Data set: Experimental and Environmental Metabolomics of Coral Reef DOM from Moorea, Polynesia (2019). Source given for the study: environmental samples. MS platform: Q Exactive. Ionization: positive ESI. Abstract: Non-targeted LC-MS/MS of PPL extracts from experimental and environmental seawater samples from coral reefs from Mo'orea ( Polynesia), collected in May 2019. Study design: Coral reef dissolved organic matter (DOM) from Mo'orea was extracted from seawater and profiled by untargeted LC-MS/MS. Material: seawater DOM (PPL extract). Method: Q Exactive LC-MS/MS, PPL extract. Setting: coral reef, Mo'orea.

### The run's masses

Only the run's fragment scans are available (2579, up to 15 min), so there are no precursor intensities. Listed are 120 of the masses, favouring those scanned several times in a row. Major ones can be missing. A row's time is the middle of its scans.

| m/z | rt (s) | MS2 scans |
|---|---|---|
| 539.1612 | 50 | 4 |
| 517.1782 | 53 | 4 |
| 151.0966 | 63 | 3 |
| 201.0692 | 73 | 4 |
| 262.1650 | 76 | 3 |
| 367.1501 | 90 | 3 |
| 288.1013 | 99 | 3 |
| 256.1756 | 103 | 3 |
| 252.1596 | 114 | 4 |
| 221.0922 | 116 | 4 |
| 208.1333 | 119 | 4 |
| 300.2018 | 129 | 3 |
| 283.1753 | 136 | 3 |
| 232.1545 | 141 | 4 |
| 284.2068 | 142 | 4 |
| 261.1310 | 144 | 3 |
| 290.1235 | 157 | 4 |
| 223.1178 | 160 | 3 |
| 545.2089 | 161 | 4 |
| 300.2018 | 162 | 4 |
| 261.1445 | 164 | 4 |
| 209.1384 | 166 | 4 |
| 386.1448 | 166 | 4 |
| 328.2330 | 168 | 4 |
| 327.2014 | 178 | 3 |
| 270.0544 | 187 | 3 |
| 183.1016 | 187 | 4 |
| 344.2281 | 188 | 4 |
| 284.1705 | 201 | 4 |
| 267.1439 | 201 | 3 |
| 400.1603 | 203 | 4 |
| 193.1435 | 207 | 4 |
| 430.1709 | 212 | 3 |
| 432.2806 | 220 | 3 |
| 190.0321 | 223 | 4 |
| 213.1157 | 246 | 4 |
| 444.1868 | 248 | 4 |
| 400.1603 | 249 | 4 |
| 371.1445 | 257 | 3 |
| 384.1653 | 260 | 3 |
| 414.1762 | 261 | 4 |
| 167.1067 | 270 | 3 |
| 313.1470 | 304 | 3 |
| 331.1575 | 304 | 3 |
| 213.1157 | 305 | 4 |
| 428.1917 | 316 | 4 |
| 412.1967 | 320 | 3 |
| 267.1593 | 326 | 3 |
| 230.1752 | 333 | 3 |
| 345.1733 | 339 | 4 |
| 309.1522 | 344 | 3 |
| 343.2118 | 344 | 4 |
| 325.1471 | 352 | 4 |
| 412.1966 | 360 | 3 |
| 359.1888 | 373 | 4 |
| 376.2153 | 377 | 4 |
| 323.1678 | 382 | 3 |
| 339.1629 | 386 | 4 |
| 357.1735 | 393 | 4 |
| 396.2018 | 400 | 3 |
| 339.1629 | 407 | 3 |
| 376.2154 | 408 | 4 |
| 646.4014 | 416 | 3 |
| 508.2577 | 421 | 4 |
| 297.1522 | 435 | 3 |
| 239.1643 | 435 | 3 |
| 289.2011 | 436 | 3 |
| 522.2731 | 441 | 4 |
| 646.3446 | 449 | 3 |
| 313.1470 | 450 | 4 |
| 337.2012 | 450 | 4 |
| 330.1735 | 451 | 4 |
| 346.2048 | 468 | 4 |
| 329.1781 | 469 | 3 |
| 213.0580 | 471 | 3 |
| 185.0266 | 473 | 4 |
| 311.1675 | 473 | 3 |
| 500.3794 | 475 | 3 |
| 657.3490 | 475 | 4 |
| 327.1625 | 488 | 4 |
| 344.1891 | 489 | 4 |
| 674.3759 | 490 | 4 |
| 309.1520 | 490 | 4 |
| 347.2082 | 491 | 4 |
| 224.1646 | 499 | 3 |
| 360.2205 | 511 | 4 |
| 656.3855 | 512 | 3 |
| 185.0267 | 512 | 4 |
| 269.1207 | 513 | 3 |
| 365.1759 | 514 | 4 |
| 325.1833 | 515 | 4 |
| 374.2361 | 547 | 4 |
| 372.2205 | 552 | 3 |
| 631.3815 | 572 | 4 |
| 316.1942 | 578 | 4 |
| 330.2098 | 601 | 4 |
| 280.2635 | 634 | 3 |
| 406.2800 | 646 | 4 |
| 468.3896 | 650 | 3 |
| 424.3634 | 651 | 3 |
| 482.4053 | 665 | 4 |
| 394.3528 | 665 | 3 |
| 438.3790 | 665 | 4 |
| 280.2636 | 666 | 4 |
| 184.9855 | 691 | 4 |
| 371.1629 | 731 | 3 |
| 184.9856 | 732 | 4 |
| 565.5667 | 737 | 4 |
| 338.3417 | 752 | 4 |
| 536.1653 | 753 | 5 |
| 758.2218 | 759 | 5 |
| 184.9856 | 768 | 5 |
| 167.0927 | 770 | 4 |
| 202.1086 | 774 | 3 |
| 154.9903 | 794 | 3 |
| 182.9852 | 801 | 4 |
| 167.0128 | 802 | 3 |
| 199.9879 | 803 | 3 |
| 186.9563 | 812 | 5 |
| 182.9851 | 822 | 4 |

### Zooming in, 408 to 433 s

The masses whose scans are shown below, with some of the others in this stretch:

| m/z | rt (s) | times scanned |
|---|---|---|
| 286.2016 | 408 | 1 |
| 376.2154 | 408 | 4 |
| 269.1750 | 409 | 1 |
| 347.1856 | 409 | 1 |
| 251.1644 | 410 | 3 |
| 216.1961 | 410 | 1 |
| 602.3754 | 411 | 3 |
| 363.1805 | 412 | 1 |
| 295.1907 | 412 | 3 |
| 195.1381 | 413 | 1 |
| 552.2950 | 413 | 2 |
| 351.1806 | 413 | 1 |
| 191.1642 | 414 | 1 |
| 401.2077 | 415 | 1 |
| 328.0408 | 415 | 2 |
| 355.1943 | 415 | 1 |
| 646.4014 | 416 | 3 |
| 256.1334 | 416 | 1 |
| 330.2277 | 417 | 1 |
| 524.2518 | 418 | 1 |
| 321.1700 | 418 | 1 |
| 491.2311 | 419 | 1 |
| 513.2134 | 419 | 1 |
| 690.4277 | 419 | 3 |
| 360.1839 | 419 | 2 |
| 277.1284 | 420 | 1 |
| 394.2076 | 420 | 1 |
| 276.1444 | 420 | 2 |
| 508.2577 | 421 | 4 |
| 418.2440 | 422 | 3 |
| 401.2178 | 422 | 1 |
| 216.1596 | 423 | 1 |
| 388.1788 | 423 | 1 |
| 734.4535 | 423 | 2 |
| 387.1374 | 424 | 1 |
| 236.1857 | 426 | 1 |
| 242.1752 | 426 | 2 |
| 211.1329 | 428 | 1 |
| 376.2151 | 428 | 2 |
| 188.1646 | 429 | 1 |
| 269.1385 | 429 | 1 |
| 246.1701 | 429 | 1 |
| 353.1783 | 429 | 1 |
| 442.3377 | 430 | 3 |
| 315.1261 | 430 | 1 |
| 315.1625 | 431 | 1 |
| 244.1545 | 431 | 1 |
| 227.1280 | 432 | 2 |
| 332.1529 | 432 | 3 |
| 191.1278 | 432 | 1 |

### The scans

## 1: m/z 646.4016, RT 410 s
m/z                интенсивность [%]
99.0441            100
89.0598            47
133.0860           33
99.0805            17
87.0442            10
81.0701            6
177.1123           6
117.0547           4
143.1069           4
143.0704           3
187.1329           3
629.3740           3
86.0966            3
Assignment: Likely formula C29H56O14 ([M+NH4]+, ion C29H60NO14+). Class: Carboxylic acids and derivatives.
Peaks:
- m/z 177.1123 C8H17O4+
- m/z 143.1069 C8H15O2+
- m/z 133.0860 C6H13O3+
- m/z 117.0547 C5H9O3+
- m/z 99.0805 C6H11O+
- m/z 99.0441 C5H7O2+
- m/z 89.0598 C4H9O2+
- m/z 87.0442 C4H7O2+
- m/z 81.0701 C6H9+
Structure candidates for C29H56O14 [M+NH4]+, most likely first:
- C#CCOCCOCCOCCOCCOCCOCCOCCOCCOCCOCCOCCOCCOCCO 0.21
- not listed 0.79

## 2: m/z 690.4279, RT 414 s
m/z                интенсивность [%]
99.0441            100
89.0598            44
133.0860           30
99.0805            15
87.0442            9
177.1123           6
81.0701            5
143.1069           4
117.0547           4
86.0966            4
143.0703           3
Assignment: Likely formula C31H60O15 ([M+NH4]+, ion C31H64NO15+). Class: Organooxygen compounds.
Peaks:
- m/z 177.1123 C8H17O4+
- m/z 143.1069 C8H15O2+
- m/z 133.0860 C6H13O3+
- m/z 99.0805 C6H11O+
- m/z 99.0441 C5H7O2+
- m/z 89.0598 C4H9O2+
- m/z 87.0442 C4H7O2+
- m/z 81.0701 C6H9+
Structure candidates for C31H60O15 [M+NH4]+, most likely first:
- C#CCOCCOCCOCCOCCOCCOCCOCCOCCOCCOCCOCCOCCOCCOCCO 0.19
- C=CC(=O)OCCOCCOCCOCCOCCOCCOCCOCCOCCOCCOCCOCCOCCOCC 0.06
- not listed 0.75

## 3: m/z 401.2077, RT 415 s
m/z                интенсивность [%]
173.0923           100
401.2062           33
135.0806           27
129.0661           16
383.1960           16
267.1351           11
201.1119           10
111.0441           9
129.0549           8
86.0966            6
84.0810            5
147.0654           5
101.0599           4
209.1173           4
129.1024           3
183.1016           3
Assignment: Likely formula C22H28N2O5 ([M+H]+, ion C22H29N2O5+).
Peaks:
- m/z 401.2062 C22H29N2O5+ precursor
- m/z 383.1960 C22H27N2O4+
- m/z 267.1351 C13H19N2O4+
- m/z 201.1119 C10H17O4+
- m/z 173.0923 C7H13N2O3+
- m/z 147.0654 C6H11O4+
- m/z 135.0806 C9H11O+
- m/z 129.0661 C5H9N2O2+
- m/z 129.0549 C6H9O3+
- m/z 111.0441 C6H7O2+
- m/z 86.0966 C5H12N+
- m/z 84.0810 C5H10N+

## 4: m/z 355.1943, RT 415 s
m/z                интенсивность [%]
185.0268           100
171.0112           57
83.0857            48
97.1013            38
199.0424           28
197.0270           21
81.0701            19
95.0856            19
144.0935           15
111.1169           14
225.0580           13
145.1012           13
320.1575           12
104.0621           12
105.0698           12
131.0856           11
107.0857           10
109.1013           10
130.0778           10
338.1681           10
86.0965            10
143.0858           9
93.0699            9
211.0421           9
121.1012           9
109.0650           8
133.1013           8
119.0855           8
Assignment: Tentative composition C19H31O4S+.
Peaks:
- m/z 225.0580 C11H13O3S+
- m/z 211.0421 C10H11O3S+
- m/z 199.0424 C9H11O3S+
- m/z 197.0270 C9H9O3S+
- m/z 185.0268 C8H9O3S+
- m/z 171.0112 C7H7O3S+
- m/z 145.1012 C11H13+
- m/z 144.0935 C11H12+•
- m/z 143.0858 C11H11+
- m/z 133.1013 C10H13+
- m/z 131.0856 C10H11+
- m/z 121.1012 C9H13+
- m/z 119.0855 C9H11+
- m/z 111.1169 C8H15+
- m/z 109.1013 C8H13+
- m/z 109.0650 C7H9O+
- m/z 107.0857 C8H11+
- m/z 105.0698 C8H9+
- m/z 104.0621 C8H8+•
- m/z 97.1013 C7H13+
- m/z 95.0856 C7H11+
- m/z 93.0699 C7H9+
- m/z 83.0857 C6H11+
- m/z 81.0701 C6H9+

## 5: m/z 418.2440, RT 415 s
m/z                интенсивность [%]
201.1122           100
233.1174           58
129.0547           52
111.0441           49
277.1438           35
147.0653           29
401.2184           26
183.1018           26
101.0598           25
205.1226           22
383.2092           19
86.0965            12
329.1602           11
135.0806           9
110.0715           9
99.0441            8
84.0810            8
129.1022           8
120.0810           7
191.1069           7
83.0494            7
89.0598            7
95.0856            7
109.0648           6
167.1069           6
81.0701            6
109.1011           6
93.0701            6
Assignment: Ion formula C20H36NO8+; adduct and structure open.
Peaks:
- m/z 401.2184 C20H33O8+
- m/z 329.1602 C16H25O7+
- m/z 205.1226 C13H17O2+
- m/z 201.1122 C10H17O4+
- m/z 191.1069 C12H15O2+
- m/z 183.1018 C10H15O3+
- m/z 167.1069 C10H15O2+
- m/z 147.0653 C6H11O4+
- m/z 135.0806 C9H11O+
- m/z 129.0547 C6H9O3+
- m/z 111.0441 C6H7O2+
- m/z 109.1011 C8H13+
- m/z 109.0648 C7H9O+
- m/z 101.0598 C5H9O2+
- m/z 99.0441 C5H7O2+
- m/z 95.0856 C7H11+
- m/z 93.0701 C7H9+
- m/z 89.0598 C4H9O2+
- m/z 83.0494 C5H7O+
- m/z 81.0701 C6H9+

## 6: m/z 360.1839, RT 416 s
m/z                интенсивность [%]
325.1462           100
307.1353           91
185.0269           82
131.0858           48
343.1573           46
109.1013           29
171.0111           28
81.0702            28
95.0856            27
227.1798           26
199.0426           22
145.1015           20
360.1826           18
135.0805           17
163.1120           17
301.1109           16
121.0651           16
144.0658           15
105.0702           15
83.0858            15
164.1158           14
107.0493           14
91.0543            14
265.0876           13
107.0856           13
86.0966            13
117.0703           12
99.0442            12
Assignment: Likely formula C17H26O5S ([M+NH4]+, ion C17H30NO5S+).
Peaks:
- m/z 360.1826 C17H30NO5S+ precursor
- m/z 343.1573 C17H27O5S+
- m/z 325.1462 C17H25O4S+
- m/z 301.1109 C14H21O5S+
- m/z 199.0426 C9H11O3S+
- m/z 185.0269 C8H9O3S+
- m/z 171.0111 C7H7O3S+
- m/z 163.1120 C11H15O+
- m/z 145.1015 C11H13+
- m/z 135.0805 C9H11O+
- m/z 131.0858 C10H11+
- m/z 121.0651 C8H9O+
- m/z 117.0703 C9H9+
- m/z 109.1013 C8H13+
- m/z 107.0856 C8H11+
- m/z 107.0493 C7H7O+
- m/z 105.0702 C8H9+
- m/z 99.0442 C5H7O2+
- m/z 95.0856 C7H11+
- m/z 91.0543 C7H7+
- m/z 83.0858 C6H11+
- m/z 81.0702 C6H9+

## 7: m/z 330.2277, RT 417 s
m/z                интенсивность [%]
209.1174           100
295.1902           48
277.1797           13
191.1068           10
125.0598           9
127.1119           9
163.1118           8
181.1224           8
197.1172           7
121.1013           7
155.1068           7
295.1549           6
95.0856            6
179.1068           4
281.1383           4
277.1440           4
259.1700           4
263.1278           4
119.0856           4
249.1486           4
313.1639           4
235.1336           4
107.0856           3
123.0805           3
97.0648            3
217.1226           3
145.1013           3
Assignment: Likely formula C17H28O5 ([M+NH4]+, ion C17H32NO5+). Much of the strong signal is not assigned to this ion.

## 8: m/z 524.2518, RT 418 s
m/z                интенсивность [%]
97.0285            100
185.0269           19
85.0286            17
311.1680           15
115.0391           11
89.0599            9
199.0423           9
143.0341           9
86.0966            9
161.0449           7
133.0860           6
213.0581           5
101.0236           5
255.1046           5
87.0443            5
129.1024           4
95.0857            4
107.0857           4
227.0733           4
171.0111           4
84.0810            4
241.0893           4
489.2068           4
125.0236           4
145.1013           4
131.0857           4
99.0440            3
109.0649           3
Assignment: Small ions: 161.0449 C6H9O5+, 143.0341 C6H7O4+, 133.0860 C6H13O3+, 115.0391 C5H7O3+, 101.0236 C4H5O3+, 97.0285 C5H5O2+, 89.0599 C4H9O2+, 86.0966 C5H12N+, 85.0286 C4H5O2+. Formula candidates: C23H42NO10S+ 0.19.

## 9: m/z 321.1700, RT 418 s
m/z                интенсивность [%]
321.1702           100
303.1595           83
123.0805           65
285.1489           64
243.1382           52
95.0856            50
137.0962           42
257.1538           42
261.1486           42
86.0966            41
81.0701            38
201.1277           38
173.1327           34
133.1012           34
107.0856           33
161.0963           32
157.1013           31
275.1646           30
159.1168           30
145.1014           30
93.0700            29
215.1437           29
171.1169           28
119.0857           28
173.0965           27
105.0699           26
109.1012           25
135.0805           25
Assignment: Losses from the precursor: H2O to 303.1595, 2 H2O to 285.1489, C2H4O2 to 261.1486, CH2O2 + H2O to 257.1538. Small ions: 173.1327 C13H17+, 171.1169 C13H15+, 159.1168 C12H15+, 157.1013 C12H13+, 145.1014 C11H13+, 137.0962 C9H13O+, 135.0805 C9H11O+, 133.1012 C10H13+, 123.0805 C8H11O+, 119.0857 C9H11+, 109.1012 C8H13+, 107.0856 C8H11+, 105.0699 C8H9+, 95.0856 C7H11+, 93.0700 C7H9+, 86.0966 C5H12N+, 81.0701 C6H9+. Often a marker: 86.0966 (leucine or isoleucine immonium); isomers are possible.

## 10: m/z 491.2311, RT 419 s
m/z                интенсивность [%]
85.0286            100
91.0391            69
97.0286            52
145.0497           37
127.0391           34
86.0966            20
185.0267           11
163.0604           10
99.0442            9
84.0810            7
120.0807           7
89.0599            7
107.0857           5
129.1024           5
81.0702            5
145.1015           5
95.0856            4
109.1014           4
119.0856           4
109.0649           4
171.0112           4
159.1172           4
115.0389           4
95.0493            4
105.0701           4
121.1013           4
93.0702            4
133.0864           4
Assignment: Small ions: 163.0604 C6H11O5+, 145.0497 C6H9O4+, 127.0391 C6H7O3+, 120.0807 C8H10N+, 107.0857 C8H11+, 99.0442 C5H7O2+, 97.0286 C5H5O2+, 91.0391 C3H7O3+, 89.0599 C4H9O2+, 86.0966 C5H12N+, 85.0286 C4H5O2+, 84.0810 C5H10N+. Often a marker: 86.0966 (leucine or isoleucine immonium); isomers are possible.

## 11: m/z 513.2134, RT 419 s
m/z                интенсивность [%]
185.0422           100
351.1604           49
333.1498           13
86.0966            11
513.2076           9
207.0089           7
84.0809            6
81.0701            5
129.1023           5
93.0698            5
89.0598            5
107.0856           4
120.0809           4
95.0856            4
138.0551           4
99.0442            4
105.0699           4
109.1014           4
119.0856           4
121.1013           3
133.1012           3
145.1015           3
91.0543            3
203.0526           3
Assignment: Losses from the precursor: C6H10O5 to 351.1604, C6H12O6 to 333.1498. Small ions: 129.1023 C6H13N2O+, 86.0966 C5H12N+, 84.0809 C5H10N+, 81.0701 C6H9+.

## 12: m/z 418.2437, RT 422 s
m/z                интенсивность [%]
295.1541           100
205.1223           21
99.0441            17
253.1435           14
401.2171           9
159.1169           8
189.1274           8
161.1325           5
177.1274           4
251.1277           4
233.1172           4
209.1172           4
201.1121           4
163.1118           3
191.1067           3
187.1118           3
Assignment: Ion formula C20H36NO8+; adduct and structure open. Much of the strong signal is not assigned to this ion.

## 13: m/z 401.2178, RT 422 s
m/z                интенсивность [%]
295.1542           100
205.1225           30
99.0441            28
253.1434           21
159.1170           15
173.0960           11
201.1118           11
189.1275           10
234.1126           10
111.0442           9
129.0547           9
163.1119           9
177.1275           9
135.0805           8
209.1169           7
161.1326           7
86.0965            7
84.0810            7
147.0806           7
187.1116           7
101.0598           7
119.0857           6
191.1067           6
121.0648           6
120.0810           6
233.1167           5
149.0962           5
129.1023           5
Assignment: Tentative composition C20H33O8+.
Peaks:
- m/z 295.1542 C16H23O5+
- m/z 253.1434 C14H21O4+
- m/z 209.1169 C12H17O3+
- m/z 205.1225 C13H17O2+
- m/z 201.1118 C10H17O4+
- m/z 191.1067 C12H15O2+
- m/z 189.1275 C13H17O+
- m/z 187.1116 C13H15O+
- m/z 177.1275 C12H17O+
- m/z 173.0960 C12H13O+
- m/z 163.1119 C11H15O+
- m/z 161.1326 C12H17+
- m/z 159.1170 C12H15+
- m/z 149.0962 C10H13O+
- m/z 147.0806 C10H11O+
- m/z 135.0805 C9H11O+
- m/z 129.0547 C6H9O3+
- m/z 121.0648 C8H9O+
- m/z 119.0857 C9H11+
- m/z 111.0442 C6H7O2+
- m/z 101.0598 C5H9O2+
- m/z 99.0441 C5H7O2+

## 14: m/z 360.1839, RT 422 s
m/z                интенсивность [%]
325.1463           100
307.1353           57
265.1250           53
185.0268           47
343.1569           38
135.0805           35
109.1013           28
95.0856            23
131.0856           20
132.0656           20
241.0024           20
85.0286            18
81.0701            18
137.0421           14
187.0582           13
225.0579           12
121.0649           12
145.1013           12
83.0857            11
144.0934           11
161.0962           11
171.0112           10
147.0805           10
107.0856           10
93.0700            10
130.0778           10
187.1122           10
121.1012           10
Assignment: Ion formula C17H30NO5S+; adduct and structure open.
Peaks:
- m/z 343.1569 C17H27O5S+
- m/z 325.1463 C17H25O4S+
- m/z 265.1250 C15H21O2S+
- m/z 187.1122 C13H15O+
- m/z 187.0582 C12H11S+
- m/z 185.0268 C8H9O3S+
- m/z 171.0112 C7H7O3S+
- m/z 161.0962 C11H13O+
- m/z 147.0805 C10H11O+
- m/z 145.1013 C11H13+
- m/z 144.0934 C11H12+•
- m/z 137.0421 C8H9S+
- m/z 135.0805 C9H11O+
- m/z 131.0856 C10H11+
- m/z 130.0778 C10H10+•
- m/z 121.1012 C9H13+
- m/z 121.0649 C8H9O+
- m/z 109.1013 C8H13+
- m/z 107.0856 C8H11+
- m/z 95.0856 C7H11+
- m/z 93.0700 C7H9+
- m/z 85.0286 C4H5O2+
- m/z 83.0857 C6H11+
- m/z 81.0701 C6H9+

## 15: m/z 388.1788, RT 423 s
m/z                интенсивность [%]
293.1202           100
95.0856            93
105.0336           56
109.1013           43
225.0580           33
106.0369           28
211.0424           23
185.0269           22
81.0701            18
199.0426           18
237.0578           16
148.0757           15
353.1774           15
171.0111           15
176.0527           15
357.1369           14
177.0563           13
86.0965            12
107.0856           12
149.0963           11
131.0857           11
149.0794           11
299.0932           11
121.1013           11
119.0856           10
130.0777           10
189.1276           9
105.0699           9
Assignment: Losses from the precursor: CH5N to 357.1369. Small ions: 149.0963 C10H13O+, 131.0857 C10H11+, 121.1013 C9H13+, 119.0856 C9H11+, 109.1013 C8H13+, 107.0856 C8H11+, 105.0699 C8H9+, 95.0856 C7H11+, 86.0965 C5H12N+, 81.0701 C6H9+. Formula candidates: C18H30NO6S+ 0.36.

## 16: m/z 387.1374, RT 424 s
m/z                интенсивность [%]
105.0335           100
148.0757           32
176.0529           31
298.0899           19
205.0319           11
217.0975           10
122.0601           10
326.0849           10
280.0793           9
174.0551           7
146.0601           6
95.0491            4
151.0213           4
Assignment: Likely formula C20H22N2O4S ([M+H]+, ion C20H23N2O4S+).
Peaks:
- m/z 326.0849 C18H16NO3S+
- m/z 298.0899 C17H16NO2S+
- m/z 280.0793 C17H14NOS+
- m/z 217.0975 C12H13N2O2+
- m/z 205.0319 C11H9O2S+
- m/z 176.0529 C10H10NS+
- m/z 174.0551 C10H8NO2+
- m/z 148.0757 C9H10NO+
- m/z 146.0601 C9H8NO+
- m/z 122.0601 C7H8NO+
- m/z 105.0335 C7H5O+

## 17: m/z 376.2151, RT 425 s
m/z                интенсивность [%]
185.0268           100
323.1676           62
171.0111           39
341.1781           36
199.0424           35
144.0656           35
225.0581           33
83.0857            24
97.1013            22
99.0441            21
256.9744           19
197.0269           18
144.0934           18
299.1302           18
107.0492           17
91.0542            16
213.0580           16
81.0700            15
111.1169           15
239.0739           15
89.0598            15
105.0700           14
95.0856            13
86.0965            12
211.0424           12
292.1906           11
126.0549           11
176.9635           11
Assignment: Ion formula C18H34NO5S+; adduct and structure open.
Peaks:
- m/z 341.1781 C18H29O4S+
- m/z 323.1676 C18H27O3S+
- m/z 292.1906 C17H26NO3+
- m/z 199.0424 C9H11O3S+
- m/z 197.0269 C9H9O3S+
- m/z 185.0268 C8H9O3S+
- m/z 171.0111 C7H7O3S+
- m/z 144.0934 C11H12+•
- m/z 111.1169 C8H15+
- m/z 107.0492 C7H7O+
- m/z 105.0700 C8H9+
- m/z 99.0441 C5H7O2+
- m/z 97.1013 C7H13+
- m/z 95.0856 C7H11+
- m/z 91.0542 C7H7+
- m/z 83.0857 C6H11+
- m/z 81.0700 C6H9+

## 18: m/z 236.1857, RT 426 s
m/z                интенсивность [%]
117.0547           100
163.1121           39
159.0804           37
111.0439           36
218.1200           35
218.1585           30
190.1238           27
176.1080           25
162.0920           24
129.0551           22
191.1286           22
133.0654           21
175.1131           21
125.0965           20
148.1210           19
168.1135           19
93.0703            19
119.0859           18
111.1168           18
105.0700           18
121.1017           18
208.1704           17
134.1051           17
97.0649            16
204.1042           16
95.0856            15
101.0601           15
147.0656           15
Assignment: Likely formula C11H22O4 ([M+NH4]+, ion C11H26NO4+).

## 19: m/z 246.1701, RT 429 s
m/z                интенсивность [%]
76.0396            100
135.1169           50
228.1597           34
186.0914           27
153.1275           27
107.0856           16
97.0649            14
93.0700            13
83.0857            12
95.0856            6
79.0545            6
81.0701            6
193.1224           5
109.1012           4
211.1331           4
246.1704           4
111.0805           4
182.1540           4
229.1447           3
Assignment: Formula C12H23NO4, ion [M+H]+. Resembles 3-hydroxydecanoyl glycine (CCCCCCCC(O)CC(=O)NCC(=O)O) but not peak for peak; possibly an isomer.
Peaks:
- m/z 246.1704 C12H24NO4+ precursor
- m/z 228.1597 C12H22NO3+
- m/z 182.1540 C11H20NO+
- m/z 153.1275 C10H17O+
- m/z 135.1169 C10H15+
- m/z 111.0805 C7H11O+
- m/z 109.1012 C8H13+
- m/z 107.0856 C8H11+
- m/z 97.0649 C6H9O+
- m/z 95.0856 C7H11+
- m/z 93.0700 C7H9+
- m/z 83.0857 C6H11+
- m/z 81.0701 C6H9+
- m/z 79.0545 C6H7+
- m/z 76.0396 C2H6NO2+

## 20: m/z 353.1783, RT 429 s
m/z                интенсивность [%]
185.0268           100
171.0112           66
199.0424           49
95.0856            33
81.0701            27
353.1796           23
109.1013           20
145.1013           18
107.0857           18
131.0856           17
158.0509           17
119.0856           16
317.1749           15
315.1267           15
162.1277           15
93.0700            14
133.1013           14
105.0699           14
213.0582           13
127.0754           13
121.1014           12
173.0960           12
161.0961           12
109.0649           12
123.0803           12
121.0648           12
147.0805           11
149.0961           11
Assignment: Tentative composition C19H29O4S+.
Peaks:
- m/z 353.1796 C19H29O4S+ precursor
- m/z 317.1749 C19H25O4+
- m/z 213.0582 C10H13O3S+
- m/z 199.0424 C9H11O3S+
- m/z 185.0268 C8H9O3S+
- m/z 173.0960 C12H13O+
- m/z 171.0112 C7H7O3S+
- m/z 161.0961 C11H13O+
- m/z 149.0961 C10H13O+
- m/z 147.0805 C10H11O+
- m/z 145.1013 C11H13+
- m/z 133.1013 C10H13+
- m/z 131.0856 C10H11+
- m/z 127.0754 C7H11O2+
- m/z 123.0803 C8H11O+
- m/z 121.1014 C9H13+
- m/z 121.0648 C8H9O+
- m/z 119.0856 C9H11+
- m/z 109.1013 C8H13+
- m/z 109.0649 C7H9O+
- m/z 107.0857 C8H11+
- m/z 105.0699 C8H9+
- m/z 95.0856 C7H11+
- m/z 93.0700 C7H9+
- m/z 81.0701 C6H9+

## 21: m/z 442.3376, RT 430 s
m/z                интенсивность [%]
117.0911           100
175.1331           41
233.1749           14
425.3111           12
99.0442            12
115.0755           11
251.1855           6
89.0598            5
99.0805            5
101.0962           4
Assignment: [M+NH4]+ of C21H44O8, probably PPG (7), CC(O)COC(C)COC(C)COC(C)COC(C)COC(C)COC(C)CO. Class: Organooxygen compounds.
Peaks:
- m/z 425.3111 C21H45O8+
- m/z 251.1855 C12H27O5+
- m/z 233.1749 C12H25O4+
- m/z 175.1331 C9H19O3+
- m/z 117.0911 C6H13O2+
- m/z 115.0755 C6H11O2+
- m/z 99.0805 C6H11O+
- m/z 99.0442 C5H7O2+
- m/z 89.0598 C4H9O2+
Structure candidates for C21H44O8 [M+NH4]+, most likely first:
- PPG (7), CC(O)COC(C)COC(C)COC(C)COC(C)COC(C)COC(C)CO 0.75
- CC(O)COCC(C)OCC(C)OCC(C)OCC(C)OCC(C)OCC(C)O 0.04
- not listed 0.21

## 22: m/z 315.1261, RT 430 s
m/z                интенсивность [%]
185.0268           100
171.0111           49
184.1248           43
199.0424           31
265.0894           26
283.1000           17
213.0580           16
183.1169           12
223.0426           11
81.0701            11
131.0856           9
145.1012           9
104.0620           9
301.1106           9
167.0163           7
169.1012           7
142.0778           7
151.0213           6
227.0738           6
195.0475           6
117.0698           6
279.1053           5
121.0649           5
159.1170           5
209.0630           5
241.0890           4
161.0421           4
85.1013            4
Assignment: Likely formula C15H22O5S ([M+H]+, ion C15H23O5S+). Class: Benzene and substituted derivatives.
Peaks:
- m/z 301.1106 C14H21O5S+
- m/z 283.1000 C14H19O4S+
- m/z 279.1053 C15H19O3S+
- m/z 265.0894 C14H17O3S+
- m/z 241.0890 C12H17O3S+
- m/z 227.0738 C11H15O3S+
- m/z 213.0580 C10H13O3S+
- m/z 209.0630 C11H13O2S+
- m/z 199.0424 C9H11O3S+
- m/z 195.0475 C10H11O2S+
- m/z 185.0268 C8H9O3S+
- m/z 184.1248 C14H16+•
- m/z 183.1169 C14H15+
- m/z 171.0111 C7H7O3S+
- m/z 169.1012 C13H13+
- m/z 167.0163 C8H7O2S+
- m/z 161.0421 C10H9S+
- m/z 159.1170 C12H15+
- m/z 151.0213 C8H7OS+
- m/z 145.1012 C11H13+
- m/z 131.0856 C10H11+
- m/z 121.0649 C8H9O+
- m/z 117.0698 C9H9+
- m/z 85.1013 C6H13+
- m/z 81.0701 C6H9+
Structure candidates for C15H22O5S [M+H]+, most likely first:
- 8phiC9SPC, CC(CCCCCCC(=O)O)c1ccc(S(=O)(=O)O)cc1 0.06
- 9-(4-sulfophenyl)nonanoic acid, O=C(O)CCCCCCCCc1ccc(S(=O)(=O)O)cc1 (in silico) 0.05
- not listed 0.89

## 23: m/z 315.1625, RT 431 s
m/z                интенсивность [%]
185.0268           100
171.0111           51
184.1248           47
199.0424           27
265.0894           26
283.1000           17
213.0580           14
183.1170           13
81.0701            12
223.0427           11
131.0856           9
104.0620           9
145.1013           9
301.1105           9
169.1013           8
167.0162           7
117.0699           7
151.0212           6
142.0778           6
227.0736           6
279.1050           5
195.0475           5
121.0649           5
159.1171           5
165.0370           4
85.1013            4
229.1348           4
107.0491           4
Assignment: Likely formula C16H26O4S ([M+H]+, ion C16H27O4S+).
Peaks:
- m/z 227.0736 C11H15O3S+
- m/z 213.0580 C10H13O3S+
- m/z 199.0424 C9H11O3S+
- m/z 185.0268 C8H9O3S+
- m/z 184.1248 C14H16+•
- m/z 183.1170 C14H15+
- m/z 171.0111 C7H7O3S+
- m/z 169.1013 C13H13+
- m/z 167.0162 C8H7O2S+
- m/z 165.0370 C9H9OS+
- m/z 159.1171 C12H15+
- m/z 151.0212 C8H7OS+
- m/z 145.1013 C11H13+
- m/z 131.0856 C10H11+
- m/z 121.0649 C8H9O+
- m/z 117.0699 C9H9+
- m/z 85.1013 C6H13+
- m/z 81.0701 C6H9+

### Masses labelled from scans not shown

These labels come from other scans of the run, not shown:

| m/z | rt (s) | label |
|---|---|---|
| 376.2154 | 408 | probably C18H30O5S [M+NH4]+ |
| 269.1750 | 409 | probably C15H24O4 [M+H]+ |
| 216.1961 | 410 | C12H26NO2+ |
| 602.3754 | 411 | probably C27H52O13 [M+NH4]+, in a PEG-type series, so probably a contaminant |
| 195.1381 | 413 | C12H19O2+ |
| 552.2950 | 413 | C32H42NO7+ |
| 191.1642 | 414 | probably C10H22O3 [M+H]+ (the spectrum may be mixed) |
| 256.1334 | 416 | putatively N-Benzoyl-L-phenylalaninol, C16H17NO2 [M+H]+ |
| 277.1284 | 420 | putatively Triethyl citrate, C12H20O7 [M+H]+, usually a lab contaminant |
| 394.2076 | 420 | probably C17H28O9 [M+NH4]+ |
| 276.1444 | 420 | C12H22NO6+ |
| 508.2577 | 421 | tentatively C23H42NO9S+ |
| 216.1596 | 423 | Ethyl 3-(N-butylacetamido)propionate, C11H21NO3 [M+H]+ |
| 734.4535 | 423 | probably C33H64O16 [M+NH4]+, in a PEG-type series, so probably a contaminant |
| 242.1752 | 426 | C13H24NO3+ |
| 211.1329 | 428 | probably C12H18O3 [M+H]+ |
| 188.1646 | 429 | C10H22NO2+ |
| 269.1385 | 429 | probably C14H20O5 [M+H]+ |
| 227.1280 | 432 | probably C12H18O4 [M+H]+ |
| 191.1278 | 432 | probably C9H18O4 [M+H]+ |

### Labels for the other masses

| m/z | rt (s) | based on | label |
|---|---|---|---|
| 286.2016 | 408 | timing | probably [M+NH4]+ of the molecule that gives 269.1750 (C15H24O4) |
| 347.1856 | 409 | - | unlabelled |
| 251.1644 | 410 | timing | probably [M+H-H2O]+ of the molecule that gives 269.1750 (C15H24O4) |
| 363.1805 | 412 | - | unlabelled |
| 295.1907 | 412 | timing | probably [M+H-H2O]+ of the molecule that gives 330.2277 (C17H28O5) |
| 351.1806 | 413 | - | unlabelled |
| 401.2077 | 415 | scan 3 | probably C22H28N2O5 [M+H]+ |
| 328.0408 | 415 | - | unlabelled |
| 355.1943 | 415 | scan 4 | tentatively C19H31O4S+ |
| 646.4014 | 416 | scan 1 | probably C29H56O14 [M+NH4]+, in a PEG-type series, so probably a contaminant |
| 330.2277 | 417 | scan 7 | probably C17H28O5 [M+NH4]+ (the spectrum may be mixed) |
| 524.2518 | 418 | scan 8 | unlabelled |
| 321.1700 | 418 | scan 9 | unlabelled |
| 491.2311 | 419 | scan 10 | unlabelled |
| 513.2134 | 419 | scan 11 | unlabelled |
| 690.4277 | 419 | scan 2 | probably C31H60O15 [M+NH4]+, in a PEG-type series, so probably a contaminant |
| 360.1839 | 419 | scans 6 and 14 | probably C17H26O5S [M+NH4]+ |
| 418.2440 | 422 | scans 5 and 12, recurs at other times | C20H36NO8+ (perhaps background, or a peak's tail) |
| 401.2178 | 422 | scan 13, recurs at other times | tentatively C20H33O8+ (perhaps background, or a peak's tail) |
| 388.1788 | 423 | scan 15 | unlabelled |
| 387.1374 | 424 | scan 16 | probably C20H22N2O4S [M+H]+ |
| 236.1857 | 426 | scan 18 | probably C11H22O4 [M+NH4]+ |
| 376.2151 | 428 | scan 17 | C18H34NO5S+ |
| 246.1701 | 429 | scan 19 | tentatively 3-hydroxydecanoyl glycine or an isomer, C12H23NO4 [M+H]+ |
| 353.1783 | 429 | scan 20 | tentatively C19H29O4S+ |
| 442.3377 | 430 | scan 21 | likely PPG (7), C21H44O8 [M+NH4]+, usually a lab contaminant |
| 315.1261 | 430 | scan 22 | probably C15H22O5S [M+H]+ |
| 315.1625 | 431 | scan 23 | probably C16H26O4S [M+H]+ |
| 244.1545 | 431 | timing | probably [M+NH4]+ of the molecule that gives 227.1280 (C12H18O4) |
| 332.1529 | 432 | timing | probably [M+NH4]+ of the molecule that gives 315.1261 (C15H22O5S) |

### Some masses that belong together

- At 409 s, 3 masses probably come from one molecule, C15H24O4: 269.1750 [M+H]+, 286.2016 [M+NH4]+ and 251.1644 [M+H-H2O]+.
- At 417 s, 2 masses probably come from one molecule, C17H28O5: 330.2277 [M+NH4]+ and 295.1907 [M+H-H2O]+.
- At 430 s, 2 masses probably come from one molecule, C15H22O5S: 315.1261 [M+H]+ and 332.1529 [M+NH4]+.
- At 432 s, 2 masses probably come from one molecule, C12H18O4: 227.1280 [M+H]+ and 244.1545 [M+NH4]+.